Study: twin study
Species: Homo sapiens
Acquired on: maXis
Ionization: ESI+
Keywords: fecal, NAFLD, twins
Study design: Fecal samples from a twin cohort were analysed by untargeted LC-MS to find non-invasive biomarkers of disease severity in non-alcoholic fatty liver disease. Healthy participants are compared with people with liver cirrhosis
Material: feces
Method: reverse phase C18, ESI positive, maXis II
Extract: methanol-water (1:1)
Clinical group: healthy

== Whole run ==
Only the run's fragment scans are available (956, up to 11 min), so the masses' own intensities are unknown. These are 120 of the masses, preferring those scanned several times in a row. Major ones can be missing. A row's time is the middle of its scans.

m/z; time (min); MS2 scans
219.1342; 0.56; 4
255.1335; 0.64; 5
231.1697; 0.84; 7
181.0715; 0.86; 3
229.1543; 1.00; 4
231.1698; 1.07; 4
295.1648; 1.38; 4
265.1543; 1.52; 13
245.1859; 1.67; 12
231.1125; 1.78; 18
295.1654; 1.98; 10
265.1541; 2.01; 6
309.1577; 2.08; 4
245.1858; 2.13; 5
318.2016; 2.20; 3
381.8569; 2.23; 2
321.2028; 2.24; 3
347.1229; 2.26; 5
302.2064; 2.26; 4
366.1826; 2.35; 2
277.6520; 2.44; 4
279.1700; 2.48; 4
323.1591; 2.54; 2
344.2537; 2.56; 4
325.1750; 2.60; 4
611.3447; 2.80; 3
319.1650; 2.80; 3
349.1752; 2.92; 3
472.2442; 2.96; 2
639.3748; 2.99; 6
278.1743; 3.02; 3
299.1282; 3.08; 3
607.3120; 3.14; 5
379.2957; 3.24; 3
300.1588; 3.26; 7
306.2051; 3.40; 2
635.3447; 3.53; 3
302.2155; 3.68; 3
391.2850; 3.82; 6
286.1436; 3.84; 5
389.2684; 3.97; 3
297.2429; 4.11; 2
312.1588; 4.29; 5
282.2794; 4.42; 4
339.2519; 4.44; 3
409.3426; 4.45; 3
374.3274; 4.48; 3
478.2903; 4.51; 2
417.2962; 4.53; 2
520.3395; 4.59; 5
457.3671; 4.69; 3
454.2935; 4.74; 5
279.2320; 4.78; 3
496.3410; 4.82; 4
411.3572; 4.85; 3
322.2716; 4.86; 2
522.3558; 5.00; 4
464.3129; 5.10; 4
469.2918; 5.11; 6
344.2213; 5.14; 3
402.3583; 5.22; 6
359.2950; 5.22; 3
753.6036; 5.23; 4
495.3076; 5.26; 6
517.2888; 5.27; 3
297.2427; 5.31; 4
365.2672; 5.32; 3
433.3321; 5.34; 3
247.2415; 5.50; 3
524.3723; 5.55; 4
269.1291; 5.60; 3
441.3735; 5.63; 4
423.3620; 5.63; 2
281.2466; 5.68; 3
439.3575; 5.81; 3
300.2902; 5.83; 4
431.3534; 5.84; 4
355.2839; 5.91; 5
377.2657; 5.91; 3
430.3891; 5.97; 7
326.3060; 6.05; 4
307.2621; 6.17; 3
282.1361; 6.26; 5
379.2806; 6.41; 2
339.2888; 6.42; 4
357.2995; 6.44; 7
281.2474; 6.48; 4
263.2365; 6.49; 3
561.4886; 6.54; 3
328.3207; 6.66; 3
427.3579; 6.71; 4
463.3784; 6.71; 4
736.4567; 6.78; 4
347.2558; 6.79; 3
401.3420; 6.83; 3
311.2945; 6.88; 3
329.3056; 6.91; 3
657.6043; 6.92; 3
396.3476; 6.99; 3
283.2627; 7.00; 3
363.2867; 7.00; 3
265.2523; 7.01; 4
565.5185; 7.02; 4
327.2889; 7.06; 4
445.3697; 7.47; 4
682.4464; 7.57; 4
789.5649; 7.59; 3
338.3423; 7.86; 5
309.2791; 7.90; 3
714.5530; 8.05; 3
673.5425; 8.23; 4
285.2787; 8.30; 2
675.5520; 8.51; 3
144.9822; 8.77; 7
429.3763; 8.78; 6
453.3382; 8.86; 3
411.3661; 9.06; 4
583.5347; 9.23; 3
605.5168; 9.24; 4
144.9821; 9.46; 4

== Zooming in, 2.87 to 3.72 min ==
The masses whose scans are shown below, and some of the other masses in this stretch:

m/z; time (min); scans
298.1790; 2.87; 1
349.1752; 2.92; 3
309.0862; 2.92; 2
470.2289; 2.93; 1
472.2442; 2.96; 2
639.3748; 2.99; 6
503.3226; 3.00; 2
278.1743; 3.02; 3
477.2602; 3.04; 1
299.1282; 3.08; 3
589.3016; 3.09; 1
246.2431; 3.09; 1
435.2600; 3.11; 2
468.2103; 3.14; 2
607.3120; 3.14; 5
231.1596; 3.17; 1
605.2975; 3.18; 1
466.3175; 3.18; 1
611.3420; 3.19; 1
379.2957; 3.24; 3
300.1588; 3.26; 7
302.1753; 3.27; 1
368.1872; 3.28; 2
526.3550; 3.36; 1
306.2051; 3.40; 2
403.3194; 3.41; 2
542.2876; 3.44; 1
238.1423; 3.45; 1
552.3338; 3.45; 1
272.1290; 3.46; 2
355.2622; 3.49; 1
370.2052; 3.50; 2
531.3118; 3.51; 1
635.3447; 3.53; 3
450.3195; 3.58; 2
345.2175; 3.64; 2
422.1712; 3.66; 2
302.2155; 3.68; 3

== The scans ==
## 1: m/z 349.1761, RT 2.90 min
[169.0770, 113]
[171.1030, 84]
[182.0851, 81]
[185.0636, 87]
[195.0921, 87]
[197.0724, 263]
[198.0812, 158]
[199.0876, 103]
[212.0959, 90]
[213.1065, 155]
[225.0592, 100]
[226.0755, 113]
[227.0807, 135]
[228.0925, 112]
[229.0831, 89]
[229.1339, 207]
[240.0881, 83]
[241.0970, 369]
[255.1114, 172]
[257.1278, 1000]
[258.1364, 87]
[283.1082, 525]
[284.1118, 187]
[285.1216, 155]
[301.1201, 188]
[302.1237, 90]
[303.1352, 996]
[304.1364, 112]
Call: Ion formula probably C18H25N2O5+. This scan alone may not settle the call.

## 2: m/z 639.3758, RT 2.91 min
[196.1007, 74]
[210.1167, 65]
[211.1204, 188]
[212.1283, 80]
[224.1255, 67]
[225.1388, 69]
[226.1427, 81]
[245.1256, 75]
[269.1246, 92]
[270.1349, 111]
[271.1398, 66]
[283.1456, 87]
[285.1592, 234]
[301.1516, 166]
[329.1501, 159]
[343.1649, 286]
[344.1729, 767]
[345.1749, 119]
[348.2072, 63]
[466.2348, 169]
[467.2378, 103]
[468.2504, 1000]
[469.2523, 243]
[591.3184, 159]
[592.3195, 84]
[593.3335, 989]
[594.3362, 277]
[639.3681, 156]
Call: Likely formula C35H50N4O7 ([M+H]+, ion C35H51N4O7+). Estimated probability 0.88.
Peak assignments:
- 639.3681 = precursor
- 593.3335 = C33H45N4O6+ (C2H6O lost)
- 591.3184 = C33H43N4O6+
- 468.2504 = C28H36O6+•
- 467.2378 = C26H33N3O5+•
- 466.2348 = C28H34O6+•
- 344.1729 = C22H22N3O+
- 343.1649 = C19H23N2O4+
- 285.1592 = C17H21N2O2+
- 283.1456 = C22H19+
- 271.1398 = C11H19N4O4+
- 270.1349 = C16H18N2O2+•
- 226.1427 = C12H20NO3+
- 225.1388 = C15H17N2+
- 212.1283 = C11H18NO3+
- 211.1204 = C11H17NO3+•

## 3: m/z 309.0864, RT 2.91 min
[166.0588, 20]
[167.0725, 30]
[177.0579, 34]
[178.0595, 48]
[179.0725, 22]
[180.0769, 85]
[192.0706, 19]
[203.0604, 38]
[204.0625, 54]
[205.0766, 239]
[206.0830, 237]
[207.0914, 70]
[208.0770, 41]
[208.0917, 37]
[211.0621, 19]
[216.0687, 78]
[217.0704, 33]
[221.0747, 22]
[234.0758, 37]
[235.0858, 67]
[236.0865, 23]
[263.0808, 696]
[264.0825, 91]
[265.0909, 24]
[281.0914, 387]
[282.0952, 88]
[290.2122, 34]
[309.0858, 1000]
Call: Likely formula C17H12N2O4 ([M+H]+, ion C17H13N2O4+). This scan alone may not settle the call. Estimated probability 0.78.
Peak assignments:
- 309.0858 = precursor
- 281.0914 = C16H13N2O3+ (CO lost)
- 263.0808 = C16H11N2O2+ (CH2O2 lost)
- 235.0858 = C15H11N2O+ (C2H2O3 lost)
- 207.0914 = C14H11N2+
- 206.0830 = C14H10N2+•
Ranked candidates for C17H12N2O4 [M+H]+:
- 0.33 Flazin, O=C(O)c1cc2c([nH]c3ccccc32)c(-c2ccc(CO)o2)n1
- 0.67 not listed

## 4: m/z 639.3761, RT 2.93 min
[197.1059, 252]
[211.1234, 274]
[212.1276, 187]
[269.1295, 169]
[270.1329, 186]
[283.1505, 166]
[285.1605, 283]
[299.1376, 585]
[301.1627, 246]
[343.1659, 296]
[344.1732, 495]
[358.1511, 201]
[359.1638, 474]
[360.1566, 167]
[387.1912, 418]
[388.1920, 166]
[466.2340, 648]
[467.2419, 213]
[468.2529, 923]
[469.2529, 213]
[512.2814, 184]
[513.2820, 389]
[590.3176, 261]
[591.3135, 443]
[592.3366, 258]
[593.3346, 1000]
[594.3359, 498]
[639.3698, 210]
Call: Likely formula C35H50N4O7 ([M+H]+, ion C35H51N4O7+). This scan alone may not settle the call. Estimated probability 0.87.
Peak assignments:
- 639.3698 = precursor
- 592.3366 = C34H46N3O6+ (CH5NO lost)
- 591.3135 = C33H43N4O6+
- 590.3176 = C34H44N3O6+
- 513.2820 = C30H41O7+
- 469.2529 = C26H35N3O5+•
- 467.2419 = C28H35O6+
- 466.2340 = C26H32N3O5+
- 387.1912 = C21H27N2O5+
- 359.1638 = C24H23O3+
- 358.1511 = C19H22N2O5+•
- 344.1732 = C22H22N3O+
- 301.1627 = C15H25O6+
- 299.1376 = C17H19N2O3+
- 283.1505 = C10H23N2O7+
- 270.1329 = C13H20NO5+
- 212.1276 = C11H18NO3+
- 211.1234 = C14H15N2+
- 197.1059 = C13H13N2+

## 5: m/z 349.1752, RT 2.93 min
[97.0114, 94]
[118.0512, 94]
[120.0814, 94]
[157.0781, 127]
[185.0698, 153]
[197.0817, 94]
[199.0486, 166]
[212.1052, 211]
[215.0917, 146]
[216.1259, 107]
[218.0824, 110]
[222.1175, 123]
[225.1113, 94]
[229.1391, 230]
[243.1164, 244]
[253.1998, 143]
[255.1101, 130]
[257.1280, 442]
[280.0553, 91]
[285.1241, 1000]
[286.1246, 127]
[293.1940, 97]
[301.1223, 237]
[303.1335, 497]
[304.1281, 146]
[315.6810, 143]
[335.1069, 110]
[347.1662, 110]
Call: Ion formula probably C18H25N2O5+.

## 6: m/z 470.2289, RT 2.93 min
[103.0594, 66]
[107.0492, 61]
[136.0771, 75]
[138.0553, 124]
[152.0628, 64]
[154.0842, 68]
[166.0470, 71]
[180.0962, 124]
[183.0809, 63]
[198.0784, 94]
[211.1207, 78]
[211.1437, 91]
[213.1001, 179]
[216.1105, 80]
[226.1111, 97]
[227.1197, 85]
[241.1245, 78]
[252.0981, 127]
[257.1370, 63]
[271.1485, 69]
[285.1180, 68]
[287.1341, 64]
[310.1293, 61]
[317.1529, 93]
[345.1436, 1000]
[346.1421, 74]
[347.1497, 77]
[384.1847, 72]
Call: By mass alone: 138.0553 C7H8NO2+, 107.0492 C7H7O+. No confident formula. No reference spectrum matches.

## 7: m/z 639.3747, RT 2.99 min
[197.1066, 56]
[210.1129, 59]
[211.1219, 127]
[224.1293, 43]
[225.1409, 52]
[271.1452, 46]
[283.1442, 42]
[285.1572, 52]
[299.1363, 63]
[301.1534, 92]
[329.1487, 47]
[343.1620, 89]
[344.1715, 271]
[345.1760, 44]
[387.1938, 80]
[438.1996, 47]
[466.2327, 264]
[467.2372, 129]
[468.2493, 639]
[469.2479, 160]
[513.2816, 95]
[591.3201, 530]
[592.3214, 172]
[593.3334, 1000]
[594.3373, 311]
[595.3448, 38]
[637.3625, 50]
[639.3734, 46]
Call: Likely formula C35H50N4O7 ([M+H]+, ion C35H51N4O7+). Estimated probability 0.76.
Peak assignments:
- 639.3734 = precursor
- 593.3334 = C33H45N4O6+ (C2H6O lost)
- 513.2816 = C30H41O7+
- 468.2493 = C26H34N3O5+
- 466.2327 = C26H32N3O5+
- 438.1996 = C24H28N3O5+
- 387.1938 = C26H27O3+
- 344.1715 = C19H24N2O4+•
- 343.1620 = C19H23N2O4+
- 329.1487 = C18H21N2O4+
- 301.1534 = C17H21N2O3+
- 299.1363 = C17H19N2O3+
- 285.1572 = C17H21N2O2+
- 283.1442 = C17H19N2O2+
- 211.1219 = C14H15N2+
- 197.1066 = C13H13N2+

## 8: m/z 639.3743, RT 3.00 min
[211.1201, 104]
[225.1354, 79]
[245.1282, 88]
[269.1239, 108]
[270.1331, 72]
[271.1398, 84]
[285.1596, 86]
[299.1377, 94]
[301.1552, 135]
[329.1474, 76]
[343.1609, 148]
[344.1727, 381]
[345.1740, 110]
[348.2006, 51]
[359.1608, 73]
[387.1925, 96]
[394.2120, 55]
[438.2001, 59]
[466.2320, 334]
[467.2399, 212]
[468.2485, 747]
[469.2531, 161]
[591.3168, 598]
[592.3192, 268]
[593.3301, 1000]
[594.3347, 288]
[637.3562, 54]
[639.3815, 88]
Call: Likely formula C35H50N4O7 ([M+H]+, ion C35H51N4O7+). Estimated probability 0.77.
Peak assignments:
- 593.3301 = C33H45N4O6+ (C2H6O lost)
- 591.3168 = C33H43N4O6+
- 468.2485 = C26H34N3O5+
- 467.2399 = C28H35O6+
- 466.2320 = C26H32N3O5+
- 438.2001 = C24H28N3O5+
- 394.2120 = C23H28N3O3+
- 348.2006 = C16H30NO7+
- 344.1727 = C22H22N3O+
- 343.1609 = C14H23N4O6+
- 329.1474 = C18H21N2O4+
- 301.1552 = C17H21N2O3+
- 299.1377 = C17H19N2O3+
- 285.1596 = C17H21N2O2+
- 271.1398 = C11H19N4O4+
- 270.1331 = C13H20NO5+
- 269.1239 = C11H17N4O4+
- 245.1282 = C14H17N2O2+
- 211.1201 = C11H17NO3+•

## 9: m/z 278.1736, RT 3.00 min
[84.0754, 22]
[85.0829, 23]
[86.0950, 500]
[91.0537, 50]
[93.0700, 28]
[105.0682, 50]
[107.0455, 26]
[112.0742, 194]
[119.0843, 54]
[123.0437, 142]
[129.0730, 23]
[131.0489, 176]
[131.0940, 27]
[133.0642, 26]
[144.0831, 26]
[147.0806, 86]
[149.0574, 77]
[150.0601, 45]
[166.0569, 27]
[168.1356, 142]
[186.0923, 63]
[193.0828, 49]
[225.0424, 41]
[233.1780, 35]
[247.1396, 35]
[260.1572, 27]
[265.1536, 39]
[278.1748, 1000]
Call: The ion is C16H24NO3+. This scan alone may not settle the call.

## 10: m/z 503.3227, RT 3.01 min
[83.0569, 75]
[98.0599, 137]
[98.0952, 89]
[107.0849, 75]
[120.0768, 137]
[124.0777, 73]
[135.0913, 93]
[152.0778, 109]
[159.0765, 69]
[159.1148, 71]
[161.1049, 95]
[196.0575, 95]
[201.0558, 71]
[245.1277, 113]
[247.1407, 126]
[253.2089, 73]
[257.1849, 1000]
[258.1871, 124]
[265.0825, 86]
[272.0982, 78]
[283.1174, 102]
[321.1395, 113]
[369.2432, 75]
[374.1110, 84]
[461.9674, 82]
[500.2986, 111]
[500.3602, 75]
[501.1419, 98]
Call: By mass alone: 135.0913 C8H11N2+, 107.0849 C8H11+, 98.0952 C6H12N+, 98.0599 C5H8NO+. No confident formula. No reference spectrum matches.

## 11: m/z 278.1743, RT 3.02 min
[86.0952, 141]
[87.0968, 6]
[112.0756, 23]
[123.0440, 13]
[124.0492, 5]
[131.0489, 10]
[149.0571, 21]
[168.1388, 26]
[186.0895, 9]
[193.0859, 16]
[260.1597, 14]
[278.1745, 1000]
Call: Likely O=C(CCCCc1ccc(O)c(O)c1)N1CCCCC1 (C16H23NO3, [M+H]+). Estimated probability 0.79.
Peak assignments:
- 278.1745 = precursor
- 193.0859 = C11H13O3+ (C5H11N lost)
- 131.0489 = C9H7O+
- 123.0440 = C7H7O2+
- 112.0756 = C6H10NO+
- 86.0952 = C5H12N+
Ranked candidates for C16H23NO3 [M+H]+:
- 0.79 O=C(CCCCc1ccc(O)c(O)c1)N1CCCCC1
- 0.21 not listed

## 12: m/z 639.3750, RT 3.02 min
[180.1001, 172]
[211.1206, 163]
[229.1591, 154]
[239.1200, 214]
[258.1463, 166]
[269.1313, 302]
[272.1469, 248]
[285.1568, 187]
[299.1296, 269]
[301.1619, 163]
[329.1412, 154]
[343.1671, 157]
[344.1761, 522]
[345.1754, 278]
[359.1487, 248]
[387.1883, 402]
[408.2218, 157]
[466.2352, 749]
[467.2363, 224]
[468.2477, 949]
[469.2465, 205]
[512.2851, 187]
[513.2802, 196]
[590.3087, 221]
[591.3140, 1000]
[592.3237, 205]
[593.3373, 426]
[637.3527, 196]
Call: Likely formula C35H50N4O7 ([M+H]+, ion C35H51N4O7+). This scan alone may not settle the call. Estimated probability 0.72.
Peak assignments:
- 591.3140 = C33H43N4O6+
- 513.2802 = C30H41O7+
- 512.2851 = C29H40N2O6+•
- 469.2465 = C27H35NO6+•
- 468.2477 = C26H34N3O5+
- 466.2352 = C28H34O6+•
- 408.2218 = C21H32N2O6+•
- 387.1883 = C21H27N2O5+
- 359.1487 = C20H23O6+
- 345.1754 = C14H25N4O6+
- 343.1671 = C24H23O2+
- 329.1412 = C22H19NO2+•
- 285.1568 = C14H23NO5+•
- 269.1313 = C21H17+
- 229.1591 = C16H21O+
- 211.1206 = C11H17NO3+•

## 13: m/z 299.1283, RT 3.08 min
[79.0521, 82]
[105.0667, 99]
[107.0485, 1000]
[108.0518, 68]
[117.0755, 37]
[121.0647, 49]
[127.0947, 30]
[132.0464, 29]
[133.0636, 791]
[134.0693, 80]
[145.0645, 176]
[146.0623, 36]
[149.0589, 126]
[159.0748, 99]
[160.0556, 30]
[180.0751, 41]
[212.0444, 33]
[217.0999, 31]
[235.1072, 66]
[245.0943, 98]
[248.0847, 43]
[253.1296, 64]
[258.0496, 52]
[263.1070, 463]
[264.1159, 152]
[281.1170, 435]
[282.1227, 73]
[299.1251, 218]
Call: Level 3: C18H18O4 | [M+H]+ | Enterolactone or isomer | O=C1OCC(Cc2cccc(O)c2)C1Cc1cccc(O)c1.
Peak assignments:
- 299.1251 = precursor
- 281.1170 = C18H17O3+ (H2O lost)
- 263.1070 = C18H15O2+ (2 H2O lost)
- 245.0943 = C18H13O+ (3 H2O lost)
- 217.0999 = C17H13+
- 149.0589 = C9H9O2+
- 145.0645 = C10H9O+
- 133.0636 = C9H9O+
- 121.0647 = C8H9O+
- 107.0485 = C7H7O+

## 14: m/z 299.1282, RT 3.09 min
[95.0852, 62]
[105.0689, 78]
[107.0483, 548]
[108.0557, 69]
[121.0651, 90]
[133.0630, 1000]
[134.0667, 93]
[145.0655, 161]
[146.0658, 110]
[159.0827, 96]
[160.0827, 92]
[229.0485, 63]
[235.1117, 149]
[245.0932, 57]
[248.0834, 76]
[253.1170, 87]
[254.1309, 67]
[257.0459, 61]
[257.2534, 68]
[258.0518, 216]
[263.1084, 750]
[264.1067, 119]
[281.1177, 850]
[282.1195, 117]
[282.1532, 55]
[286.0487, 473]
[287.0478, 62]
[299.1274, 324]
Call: The ion is C18H19O4+. This scan alone may not settle the call.

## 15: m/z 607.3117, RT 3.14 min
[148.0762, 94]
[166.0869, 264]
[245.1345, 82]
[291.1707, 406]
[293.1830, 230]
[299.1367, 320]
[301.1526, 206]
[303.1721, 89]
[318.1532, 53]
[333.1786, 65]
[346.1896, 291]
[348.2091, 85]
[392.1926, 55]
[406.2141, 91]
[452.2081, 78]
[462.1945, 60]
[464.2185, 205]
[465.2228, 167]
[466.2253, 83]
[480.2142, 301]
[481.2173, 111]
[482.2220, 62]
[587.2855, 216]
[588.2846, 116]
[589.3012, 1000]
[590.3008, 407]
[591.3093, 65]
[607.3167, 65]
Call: Likely formula C33H42N4O7 ([M+H]+, ion C33H43N4O7+). Estimated probability 0.94. Likely class: Tetrapyrroles and derivatives.
Peak assignments:
- 607.3167 = precursor
- 589.3012 = C33H41N4O6+ (H2O lost)
- 480.2142 = C31H30NO4+
- 465.2228 = C28H33O6+
- 346.1896 = C22H24N3O+
- 333.1786 = C18H25N2O4+
- 318.1532 = C14H24NO7+
- 303.1721 = C22H23O+
- 301.1526 = C17H21N2O3+
- 299.1367 = C17H19N2O3+
- 293.1830 = C16H25N2O3+
- 291.1707 = C16H23N2O3+

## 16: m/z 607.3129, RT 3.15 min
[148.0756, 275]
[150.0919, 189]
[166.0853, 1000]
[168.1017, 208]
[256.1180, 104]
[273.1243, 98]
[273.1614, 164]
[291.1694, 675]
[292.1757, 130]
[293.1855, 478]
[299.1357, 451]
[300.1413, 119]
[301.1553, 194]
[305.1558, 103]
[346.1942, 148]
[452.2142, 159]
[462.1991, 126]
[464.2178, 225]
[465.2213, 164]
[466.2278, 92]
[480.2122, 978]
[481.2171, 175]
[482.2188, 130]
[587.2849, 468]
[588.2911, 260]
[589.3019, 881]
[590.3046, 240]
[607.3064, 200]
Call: Likely formula C33H42N4O7 ([M+H]+, ion C33H43N4O7+). Estimated probability 0.96.
Peak assignments:
- 589.3019 = C33H41N4O6+ (H2O lost)
- 588.2911 = C33H40N4O6+•
- 465.2213 = C26H31N3O5+•
- 462.1991 = C26H28N3O5+
- 452.2142 = C25H30N3O5+
- 346.1942 = C15H28N3O6+
- 299.1357 = C14H21NO6+•
- 293.1855 = C16H25N2O3+
- 291.1694 = C16H23N2O3+
- 273.1614 = C21H21+
- 256.1180 = C12H18NO5+
- 168.1017 = C9H14NO2+
- 166.0853 = C9H12NO2+
- 148.0756 = C9H10NO+

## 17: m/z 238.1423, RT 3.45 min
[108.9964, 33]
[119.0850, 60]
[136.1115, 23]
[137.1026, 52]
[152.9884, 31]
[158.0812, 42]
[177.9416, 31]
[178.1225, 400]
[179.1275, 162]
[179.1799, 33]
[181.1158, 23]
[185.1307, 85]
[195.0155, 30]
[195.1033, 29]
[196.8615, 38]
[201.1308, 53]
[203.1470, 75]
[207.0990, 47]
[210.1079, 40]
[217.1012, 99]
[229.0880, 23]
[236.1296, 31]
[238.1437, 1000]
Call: The ion is C13H20NO3+. This scan alone may not settle the call.

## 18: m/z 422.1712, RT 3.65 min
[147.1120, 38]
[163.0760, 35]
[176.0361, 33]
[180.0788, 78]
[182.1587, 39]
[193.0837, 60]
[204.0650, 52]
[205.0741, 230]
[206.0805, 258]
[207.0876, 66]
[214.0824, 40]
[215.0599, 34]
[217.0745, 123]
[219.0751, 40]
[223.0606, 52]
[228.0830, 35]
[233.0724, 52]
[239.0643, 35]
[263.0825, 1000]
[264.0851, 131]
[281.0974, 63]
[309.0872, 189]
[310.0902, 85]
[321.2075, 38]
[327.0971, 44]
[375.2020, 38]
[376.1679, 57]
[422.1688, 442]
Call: The ion is C23H24N3O5+. This scan alone may not settle the call.

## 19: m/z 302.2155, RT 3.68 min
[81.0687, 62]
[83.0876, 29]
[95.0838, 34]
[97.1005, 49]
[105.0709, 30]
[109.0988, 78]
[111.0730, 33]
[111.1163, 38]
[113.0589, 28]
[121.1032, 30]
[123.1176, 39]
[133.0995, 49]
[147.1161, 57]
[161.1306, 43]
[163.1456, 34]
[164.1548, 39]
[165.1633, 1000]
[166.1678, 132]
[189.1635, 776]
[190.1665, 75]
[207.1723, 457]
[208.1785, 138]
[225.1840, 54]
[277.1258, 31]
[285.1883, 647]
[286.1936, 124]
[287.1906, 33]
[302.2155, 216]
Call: The ion is C16H32NO2S+. Estimated probability 0.97.
Peak assignments:
- 302.2155 = precursor
- 285.1883 = C16H29O2S+ (NH3 lost)
- 225.1840 = C14H25O2+ (C2H7NS lost)
- 207.1723 = C14H23O+
- 189.1635 = C14H21+
- 165.1633 = C12H21+
- 147.1161 = C11H15+
- 97.1005 = C7H13+
- 81.0687 = C6H9+

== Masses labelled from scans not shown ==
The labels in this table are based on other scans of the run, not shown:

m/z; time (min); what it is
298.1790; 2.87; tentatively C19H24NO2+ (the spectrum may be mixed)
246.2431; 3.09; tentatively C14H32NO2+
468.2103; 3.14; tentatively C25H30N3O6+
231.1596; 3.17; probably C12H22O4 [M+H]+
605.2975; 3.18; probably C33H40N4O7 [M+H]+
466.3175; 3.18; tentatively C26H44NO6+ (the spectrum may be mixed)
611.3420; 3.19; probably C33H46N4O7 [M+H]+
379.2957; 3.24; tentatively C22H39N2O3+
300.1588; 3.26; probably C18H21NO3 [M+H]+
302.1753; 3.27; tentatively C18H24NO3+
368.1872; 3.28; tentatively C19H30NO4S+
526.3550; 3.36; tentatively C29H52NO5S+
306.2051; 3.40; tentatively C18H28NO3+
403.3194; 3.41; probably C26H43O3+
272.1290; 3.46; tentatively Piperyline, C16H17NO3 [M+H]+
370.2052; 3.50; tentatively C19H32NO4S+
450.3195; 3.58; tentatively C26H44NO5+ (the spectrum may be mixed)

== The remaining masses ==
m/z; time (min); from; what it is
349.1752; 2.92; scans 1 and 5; tentatively C18H25N2O5+
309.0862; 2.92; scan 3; probably C17H12N2O4 [M+H]+
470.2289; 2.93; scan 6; unlabelled
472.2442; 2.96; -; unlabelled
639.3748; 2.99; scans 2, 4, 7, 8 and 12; probably C35H50N4O7 [M+H]+
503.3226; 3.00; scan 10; unlabelled
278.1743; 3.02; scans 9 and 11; likely O=C(CCCCc1ccc(O)c(O)c1)N1CCCCC1, C16H23NO3 [M+H]+
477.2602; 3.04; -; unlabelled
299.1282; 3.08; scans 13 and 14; tentatively Enterolactone or an isomer, C18H18O4 [M+H]+
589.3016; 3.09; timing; probably [M+H-H2O]+ of the molecule that gives 607.3120 (C33H42N4O7)
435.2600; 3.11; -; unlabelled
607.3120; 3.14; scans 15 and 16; probably C33H42N4O7 [M+H]+
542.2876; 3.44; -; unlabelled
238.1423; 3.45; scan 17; probably C13H20NO3+
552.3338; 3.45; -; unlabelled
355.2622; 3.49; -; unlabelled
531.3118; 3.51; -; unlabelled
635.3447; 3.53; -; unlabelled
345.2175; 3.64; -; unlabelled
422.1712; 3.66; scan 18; probably C23H24N3O5+
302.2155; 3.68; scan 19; C16H32NO2S+

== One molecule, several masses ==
- At 3.14 min, 2 masses probably come from one molecule, C33H42N4O7: 607.3120 [M+H]+ and 589.3016 [M+H-H2O]+.